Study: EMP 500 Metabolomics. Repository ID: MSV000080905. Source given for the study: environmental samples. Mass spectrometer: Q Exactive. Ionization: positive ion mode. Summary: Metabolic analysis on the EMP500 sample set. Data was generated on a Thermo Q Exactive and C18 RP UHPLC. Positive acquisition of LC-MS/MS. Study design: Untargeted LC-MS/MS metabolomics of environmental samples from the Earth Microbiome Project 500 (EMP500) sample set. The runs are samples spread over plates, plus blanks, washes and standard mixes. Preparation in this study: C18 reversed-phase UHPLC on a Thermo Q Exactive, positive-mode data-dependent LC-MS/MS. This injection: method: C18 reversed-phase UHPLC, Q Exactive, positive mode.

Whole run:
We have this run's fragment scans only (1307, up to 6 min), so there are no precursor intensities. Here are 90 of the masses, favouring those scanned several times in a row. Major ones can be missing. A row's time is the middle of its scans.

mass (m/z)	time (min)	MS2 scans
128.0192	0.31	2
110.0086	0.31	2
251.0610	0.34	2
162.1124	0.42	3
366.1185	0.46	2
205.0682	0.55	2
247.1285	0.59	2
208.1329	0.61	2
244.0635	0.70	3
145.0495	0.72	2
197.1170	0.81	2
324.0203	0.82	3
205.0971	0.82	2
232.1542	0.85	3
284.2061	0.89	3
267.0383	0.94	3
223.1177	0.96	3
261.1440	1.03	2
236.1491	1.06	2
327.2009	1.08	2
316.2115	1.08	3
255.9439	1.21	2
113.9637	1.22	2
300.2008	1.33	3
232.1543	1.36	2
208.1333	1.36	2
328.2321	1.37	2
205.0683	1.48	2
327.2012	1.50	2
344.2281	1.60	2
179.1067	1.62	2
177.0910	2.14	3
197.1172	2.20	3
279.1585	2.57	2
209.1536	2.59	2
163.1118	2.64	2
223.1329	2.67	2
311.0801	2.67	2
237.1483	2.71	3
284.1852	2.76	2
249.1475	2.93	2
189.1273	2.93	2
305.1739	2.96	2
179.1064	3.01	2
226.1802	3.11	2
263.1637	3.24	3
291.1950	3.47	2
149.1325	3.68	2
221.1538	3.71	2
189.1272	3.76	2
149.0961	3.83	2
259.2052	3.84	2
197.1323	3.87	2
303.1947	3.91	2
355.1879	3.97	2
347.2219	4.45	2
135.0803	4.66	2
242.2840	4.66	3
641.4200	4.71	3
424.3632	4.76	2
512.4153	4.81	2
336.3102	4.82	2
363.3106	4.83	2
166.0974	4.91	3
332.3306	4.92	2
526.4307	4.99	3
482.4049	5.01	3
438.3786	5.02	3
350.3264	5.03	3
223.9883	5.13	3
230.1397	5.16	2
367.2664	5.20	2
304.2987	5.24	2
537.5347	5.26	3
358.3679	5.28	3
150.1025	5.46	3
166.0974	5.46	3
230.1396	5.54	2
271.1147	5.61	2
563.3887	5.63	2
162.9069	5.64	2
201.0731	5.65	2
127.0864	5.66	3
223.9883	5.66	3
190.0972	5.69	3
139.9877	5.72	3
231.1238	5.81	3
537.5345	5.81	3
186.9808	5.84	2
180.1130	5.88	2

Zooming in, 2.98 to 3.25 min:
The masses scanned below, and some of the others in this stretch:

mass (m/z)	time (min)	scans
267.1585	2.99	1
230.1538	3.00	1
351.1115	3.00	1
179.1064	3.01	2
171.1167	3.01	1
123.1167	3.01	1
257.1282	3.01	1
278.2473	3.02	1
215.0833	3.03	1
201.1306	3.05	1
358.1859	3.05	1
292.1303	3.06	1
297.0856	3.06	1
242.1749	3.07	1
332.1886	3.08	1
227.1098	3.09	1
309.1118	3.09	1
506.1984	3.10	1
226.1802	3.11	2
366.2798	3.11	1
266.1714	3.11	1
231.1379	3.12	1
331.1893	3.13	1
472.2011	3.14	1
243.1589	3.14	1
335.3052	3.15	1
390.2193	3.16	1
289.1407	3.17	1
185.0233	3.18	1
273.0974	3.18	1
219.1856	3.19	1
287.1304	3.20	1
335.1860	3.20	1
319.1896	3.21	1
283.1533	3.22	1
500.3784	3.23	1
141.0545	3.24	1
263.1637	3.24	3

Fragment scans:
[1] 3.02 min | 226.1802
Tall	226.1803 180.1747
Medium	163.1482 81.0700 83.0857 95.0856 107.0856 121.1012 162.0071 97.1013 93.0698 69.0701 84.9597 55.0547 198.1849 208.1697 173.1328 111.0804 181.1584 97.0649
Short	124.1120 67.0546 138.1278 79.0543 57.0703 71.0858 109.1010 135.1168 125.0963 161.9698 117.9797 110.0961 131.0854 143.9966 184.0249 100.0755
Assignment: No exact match. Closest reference: FA 13:1;O2 ([M+H-H2O]+ 227.1642), shifted by -0.9840 (+HN -O). Ion formula C13H24NO2+. Likely change: O replaced by NH (such as acid to amide). The scaffold is a hypothesis.
Fragment ions: 55.0547: C4H7+ | 57.0703: C4H9+ | 67.0546: C5H7+ | 69.0701: C5H9+ | 71.0858: C5H11+ | 79.0543: C6H7+ | 81.0700: C6H9+ | 83.0857: C6H11+ | 93.0698: C7H9+ | 95.0856: C7H11+ | 97.0649: C6H9O+ | 97.1013: C7H13+ | 100.0755: C5H10NO+ | 107.0856: C8H11+ | 109.1010: C8H13+ | 110.0961: C7H12N+ | 111.0804: C7H11O+ | 121.1012: C9H13+ | 124.1120: C8H14N+ | 125.0963: C8H13O+ | 135.1168: C10H15+ (loss of C3H9NO2) | 138.1278: C9H16N+ (loss of C4H8O2) | 163.1482: C12H19+ (loss of CH5NO2) | 180.1747: C12H22N+ (loss of CH2O2) | 181.1584: C12H21O+ (loss of CH3NO) | 226.1803: precursor

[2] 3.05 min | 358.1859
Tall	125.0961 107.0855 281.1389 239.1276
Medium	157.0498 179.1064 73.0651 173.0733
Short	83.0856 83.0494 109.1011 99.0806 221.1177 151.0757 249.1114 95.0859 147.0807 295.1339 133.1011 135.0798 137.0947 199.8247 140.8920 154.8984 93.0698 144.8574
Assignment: C17H28NO7+; most likely C17H24O7 as [M+NH4]+. No structure assigned. Confidence 0.91.
Fragment ions: 73.0651: C4H9O+ | 83.0494: C5H7O+ | 83.0856: C6H11+ | 93.0698: C7H9+ | 95.0859: C7H11+ | 99.0806: C6H11O+ | 107.0855: C8H11+ | 109.1011: C8H13+ | 125.0961: C8H13O+ | 133.1011: C10H13+ | 135.0798: C9H11O+ | 147.0807: C10H11O+ | 151.0757: C9H11O2+ | 157.0498: C7H9O4+ | 179.1064: C11H15O2+ | 221.1177: C13H17O3+ | 239.1276: C13H19O4+ | 249.1114: C14H17O4+ | 281.1389: C15H21O5+ (loss of C2H7NO2)

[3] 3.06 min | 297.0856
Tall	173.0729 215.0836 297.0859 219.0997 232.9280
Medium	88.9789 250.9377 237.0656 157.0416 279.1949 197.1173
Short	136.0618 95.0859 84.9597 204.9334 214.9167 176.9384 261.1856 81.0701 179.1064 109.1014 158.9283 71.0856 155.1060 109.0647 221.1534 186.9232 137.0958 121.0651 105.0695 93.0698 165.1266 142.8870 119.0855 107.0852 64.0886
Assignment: Ion formula probably C16H13N2O4+. This spectrum alone may not be enough to confirm it. Some main peaks are unassigned, so the spectrum may be mixed.

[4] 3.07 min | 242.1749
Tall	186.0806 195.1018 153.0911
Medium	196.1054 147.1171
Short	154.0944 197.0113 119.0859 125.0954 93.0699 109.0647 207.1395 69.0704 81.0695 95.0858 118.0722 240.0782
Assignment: C13H24NO3+; most likely C13H20O3 as [M+NH4]+. No structure assigned. Some main peaks are unassigned, so the spectrum may be mixed.

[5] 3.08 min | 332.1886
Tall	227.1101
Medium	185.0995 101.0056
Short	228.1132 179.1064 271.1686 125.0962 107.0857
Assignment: Ion formula probably C16H30NO4S+. Confidence 0.51.
Fragment ions: 101.0056: C4H5OS+ | 179.1064: C11H15O2+ | 185.0995: C10H17OS+ | 227.1101: C12H19O2S+

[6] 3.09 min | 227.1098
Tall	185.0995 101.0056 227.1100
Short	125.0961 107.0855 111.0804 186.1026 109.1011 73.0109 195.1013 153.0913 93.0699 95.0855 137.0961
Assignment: C12H19O2S+; most likely C12H18O2S as [M+H]+. No structure assigned. Confidence 0.94.
Fragment ions: 101.0056: C4H5OS+ | 107.0855: C8H11+ | 111.0804: C7H11O+ | 125.0961: C8H13O+ | 185.0995: C10H17OS+ (loss of C2H2O) | 227.1100: precursor

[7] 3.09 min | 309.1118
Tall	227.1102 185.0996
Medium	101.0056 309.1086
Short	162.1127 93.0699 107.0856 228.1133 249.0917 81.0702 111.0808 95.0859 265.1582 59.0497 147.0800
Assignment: By mass alone: 162.1127 C7H16NO3+, 107.0856 C8H11+, 93.0699 C7H9+. No formula scored well. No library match.

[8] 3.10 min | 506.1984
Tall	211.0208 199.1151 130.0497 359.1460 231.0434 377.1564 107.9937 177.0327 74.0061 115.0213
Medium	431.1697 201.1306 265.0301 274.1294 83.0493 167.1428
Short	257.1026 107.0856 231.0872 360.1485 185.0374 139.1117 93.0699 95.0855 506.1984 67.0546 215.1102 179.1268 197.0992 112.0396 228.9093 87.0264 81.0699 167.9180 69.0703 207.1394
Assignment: Precursor loses C5H7NO3 to 377.1564. By mass alone: 130.0497 C5H8NO3+, 107.0856 C8H11+, 95.0855 C7H11+, 93.0699 C7H9+, 83.0493 C5H7O+. No formula scored well. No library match.

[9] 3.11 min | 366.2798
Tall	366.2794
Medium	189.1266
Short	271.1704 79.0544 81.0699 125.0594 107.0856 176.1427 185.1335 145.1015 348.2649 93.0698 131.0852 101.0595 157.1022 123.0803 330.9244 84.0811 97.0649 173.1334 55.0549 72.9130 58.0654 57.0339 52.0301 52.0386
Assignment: By mass alone: 173.1334 C13H17+, 145.1015 C11H13+, 131.0852 C10H11+, 107.0856 C8H11+, 97.0649 C6H9O+, 93.0698 C7H9+, 84.0811 C5H10N+, 81.0699 C6H9+, 79.0544 C6H7+, 58.0654 C3H8N+, 57.0339 C3H5O+, 55.0549 C4H7+. No formula scored well. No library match.

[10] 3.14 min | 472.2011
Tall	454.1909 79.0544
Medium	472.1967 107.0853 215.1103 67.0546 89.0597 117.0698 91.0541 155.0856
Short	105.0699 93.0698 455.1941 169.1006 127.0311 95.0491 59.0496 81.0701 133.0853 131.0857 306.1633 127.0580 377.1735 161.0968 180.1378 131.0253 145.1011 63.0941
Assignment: C23H30N5O4S+; most likely C23H29N5O4S as [M+H]+. No structure assigned. Confidence 0.70.
Fragment ions: 59.0496: C3H7O+ | 67.0546: C5H7+ | 79.0544: C6H7+ | 81.0701: C6H9+ | 91.0541: C7H7+ | 93.0698: C7H9+ | 95.0491: C6H7O+ | 105.0699: C8H9+ | 107.0853: C8H11+ | 117.0698: C9H9+ | 127.0580: C7H11S+ | 131.0857: C10H11+ | 155.0856: C12H11+ | 169.1006: C13H13+ | 215.1103: C11H19O2S+ | 306.1633: C16H24N3OS+ | 454.1909: C23H28N5O3S+ (loss of H2O) | 472.1967: precursor

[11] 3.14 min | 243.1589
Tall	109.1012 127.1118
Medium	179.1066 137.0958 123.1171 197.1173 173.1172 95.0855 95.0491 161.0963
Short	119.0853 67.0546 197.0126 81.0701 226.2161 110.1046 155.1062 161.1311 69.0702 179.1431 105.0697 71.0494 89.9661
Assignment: C13H23O4+; most likely C13H22O4 as [M+H]+. No structure assigned. Confidence 0.98.
Candidates for C13H22O4 [M+H]+, with the chance of each: CCOC(=O)CC12OC(CCC1C)C(C)(C)O2, p=5% | ethyl 3-methyl-2-(6-oxoheptyl)oxirane-2-carboxylate, CCOC(=O)C1(CCCCCC(C)=O)OC1C, p=3% | other, p=92%
Fragment ions: 67.0546: C5H7+ | 95.0491: C6H7O+ | 95.0855: C7H11+ | 109.1012: C8H13+ | 119.0853: C9H11+ | 123.1171: C9H15+ | 127.1118: C8H15O+ | 137.0958: C9H13O+ | 161.0963: C11H13O+ | 173.1172: C9H17O3+ (loss of C4H6O) | 179.1066: C11H15O2+ | 197.1173: C11H17O3+ (loss of C2H6O)

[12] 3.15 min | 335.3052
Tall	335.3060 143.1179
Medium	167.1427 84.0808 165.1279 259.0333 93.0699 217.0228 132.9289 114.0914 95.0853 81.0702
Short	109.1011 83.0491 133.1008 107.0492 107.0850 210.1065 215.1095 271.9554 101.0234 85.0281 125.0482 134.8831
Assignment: By mass alone: 165.1279 C11H17O+, 143.1179 C7H15N2O+, 133.1008 C10H13+, 114.0914 C6H12NO+, 109.1011 C8H13+, 107.0850 C8H11+, 101.0234 C4H5O3+, 95.0853 C7H11+, 93.0699 C7H9+, 85.0281 C4H5O2+, 84.0808 C5H10N+, 81.0702 C6H9+. Tentative formulas, best first: C21H39N2O+, score 0.49. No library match.

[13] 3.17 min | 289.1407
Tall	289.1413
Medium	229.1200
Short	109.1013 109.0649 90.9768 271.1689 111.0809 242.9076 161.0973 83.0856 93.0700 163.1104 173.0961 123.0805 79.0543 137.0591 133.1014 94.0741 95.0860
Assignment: Ion formula C15H22NaO4+; adduct and structure open. Confidence 0.92.
Fragment ions: 79.0543: C6H7+ | 83.0856: C6H11+ | 93.0700: C7H9+ | 95.0860: C7H11+ | 109.0649: C7H9O+ | 109.1013: C8H13+ | 111.0809: C7H11O+ | 123.0805: C8H11O+ | 133.1014: C10H13+ | 137.0591: C8H9O2+ | 163.1104: C9H16NaO+ | 173.0961: C12H13O+ | 229.1200: C13H18NaO2+ (loss of C2H4O2) | 289.1413: precursor

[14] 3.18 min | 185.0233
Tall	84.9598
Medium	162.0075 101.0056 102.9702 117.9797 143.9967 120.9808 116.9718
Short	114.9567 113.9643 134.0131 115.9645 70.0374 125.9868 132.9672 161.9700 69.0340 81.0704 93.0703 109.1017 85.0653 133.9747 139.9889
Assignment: Likely calcium adduct ion: CaC5H9N2O3+. Confidence 0.93.

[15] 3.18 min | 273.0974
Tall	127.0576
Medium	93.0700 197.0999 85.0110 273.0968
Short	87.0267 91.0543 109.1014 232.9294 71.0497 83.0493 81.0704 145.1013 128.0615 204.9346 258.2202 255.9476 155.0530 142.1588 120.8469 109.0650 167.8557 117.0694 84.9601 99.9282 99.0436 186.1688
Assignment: By mass alone: 93.0700 C7H9+. Tentative formulas, best first: C13H21O2S2+, score 0.19. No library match.

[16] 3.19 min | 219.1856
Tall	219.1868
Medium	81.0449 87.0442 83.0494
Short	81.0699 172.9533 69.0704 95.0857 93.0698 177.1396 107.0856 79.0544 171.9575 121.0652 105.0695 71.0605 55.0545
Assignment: Ion formula probably C14H23N2+. Confidence 0.79.
Fragment ions: 55.0545: C4H7+ | 69.0704: C5H9+ | 71.0605: C3H7N2+ | 79.0544: C6H7+ | 81.0449: C4H5N2+ | 81.0699: C6H9+ | 93.0698: C7H9+ | 95.0857: C7H11+ | 105.0695: C8H9+ | 107.0856: C8H11+ | 177.1396: C11H17N2+ (loss of C3H6) | 219.1868: precursor

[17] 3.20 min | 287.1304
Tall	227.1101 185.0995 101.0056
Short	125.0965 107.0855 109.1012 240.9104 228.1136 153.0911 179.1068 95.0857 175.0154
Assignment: C14H23O4S+; most likely C14H22O4S as [M+H]+. No structure assigned. Confidence 0.74.
Fragment ions: 101.0056: C4H5OS+ | 107.0855: C8H11+ | 109.1012: C8H13+ | 125.0965: C8H13O+ | 153.0911: C9H13O2+ | 179.1068: C11H15O2+ | 185.0995: C10H17OS+ | 227.1101: C12H19O2S+ (loss of C2H4O2)

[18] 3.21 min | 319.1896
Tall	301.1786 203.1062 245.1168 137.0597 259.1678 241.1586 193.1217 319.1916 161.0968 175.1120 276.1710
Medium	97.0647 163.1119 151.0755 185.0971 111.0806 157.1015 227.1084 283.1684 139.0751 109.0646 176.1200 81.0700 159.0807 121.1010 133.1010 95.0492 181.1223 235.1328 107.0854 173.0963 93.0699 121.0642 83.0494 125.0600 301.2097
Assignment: Ion formula C19H27O4+; adduct and structure open. Confidence 0.98.
Fragment ions: 81.0700: C6H9+ | 83.0494: C5H7O+ | 93.0699: C7H9+ | 95.0492: C6H7O+ | 97.0647: C6H9O+ | 107.0854: C8H11+ | 109.0646: C7H9O+ | 111.0806: C7H11O+ | 121.0642: C8H9O+ | 121.1010: C9H13+ | 125.0600: C7H9O2+ | 133.1010: C10H13+ | 137.0597: C8H9O2+ | 139.0751: C8H11O2+ | 151.0755: C9H11O2+ | 157.1015: C12H13+ | 159.0807: C11H11O+ | 161.0968: C11H13O+ | 163.1119: C11H15O+ | 173.0963: C12H13O+ | 175.1120: C12H15O+ | 176.1200: C12H16O+• | 181.1223: C11H17O2+ | 185.0971: C13H13O+ | 193.1217: C12H17O2+ | 203.1062: C13H15O2+ | 235.1328: C14H19O3+ (loss of C5H8O) | 241.1586: C17H21O+ (loss of C2H6O3) | 245.1168: C15H17O3+ (loss of C4H10O) | 276.1710: C17H24O3+• | 283.1684: C19H23O2+ (loss of 2 H2O) | 301.1786: C19H25O3+ (loss of H2O) | 319.1916: precursor

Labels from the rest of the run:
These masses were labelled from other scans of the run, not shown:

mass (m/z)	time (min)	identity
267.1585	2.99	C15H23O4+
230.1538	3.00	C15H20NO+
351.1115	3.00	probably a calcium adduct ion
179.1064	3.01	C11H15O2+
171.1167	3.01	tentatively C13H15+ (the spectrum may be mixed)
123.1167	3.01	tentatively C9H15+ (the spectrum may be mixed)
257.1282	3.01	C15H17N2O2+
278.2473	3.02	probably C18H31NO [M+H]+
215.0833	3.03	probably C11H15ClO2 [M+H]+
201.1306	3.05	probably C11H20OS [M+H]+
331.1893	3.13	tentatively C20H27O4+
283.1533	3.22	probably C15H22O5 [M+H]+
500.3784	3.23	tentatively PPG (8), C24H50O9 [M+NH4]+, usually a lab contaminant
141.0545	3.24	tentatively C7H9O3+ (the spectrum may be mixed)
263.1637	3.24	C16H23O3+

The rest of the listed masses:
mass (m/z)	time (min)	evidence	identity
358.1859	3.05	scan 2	probably C17H24O7 [M+NH4]+
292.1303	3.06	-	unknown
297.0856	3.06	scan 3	tentatively C16H13N2O4+ (the spectrum may be mixed)
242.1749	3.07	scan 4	probably C13H20O3 [M+NH4]+ (the spectrum may be mixed)
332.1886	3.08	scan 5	tentatively C16H30NO4S+
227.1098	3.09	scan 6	probably C12H18O2S [M+H]+
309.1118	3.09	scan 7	unknown
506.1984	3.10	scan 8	unknown
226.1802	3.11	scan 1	C13H24NO2+
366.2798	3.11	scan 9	unknown
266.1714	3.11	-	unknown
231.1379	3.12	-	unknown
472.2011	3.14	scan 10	probably C23H29N5O4S [M+H]+
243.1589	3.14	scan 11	probably C13H22O4 [M+H]+
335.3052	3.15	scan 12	unknown
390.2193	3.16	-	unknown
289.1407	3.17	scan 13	C15H22NaO4+
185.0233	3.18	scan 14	probably a calcium adduct ion
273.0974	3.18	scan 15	unknown
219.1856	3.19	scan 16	tentatively C14H23N2+
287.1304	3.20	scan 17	probably C14H22O4S [M+H]+
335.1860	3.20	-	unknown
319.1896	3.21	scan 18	C19H27O4+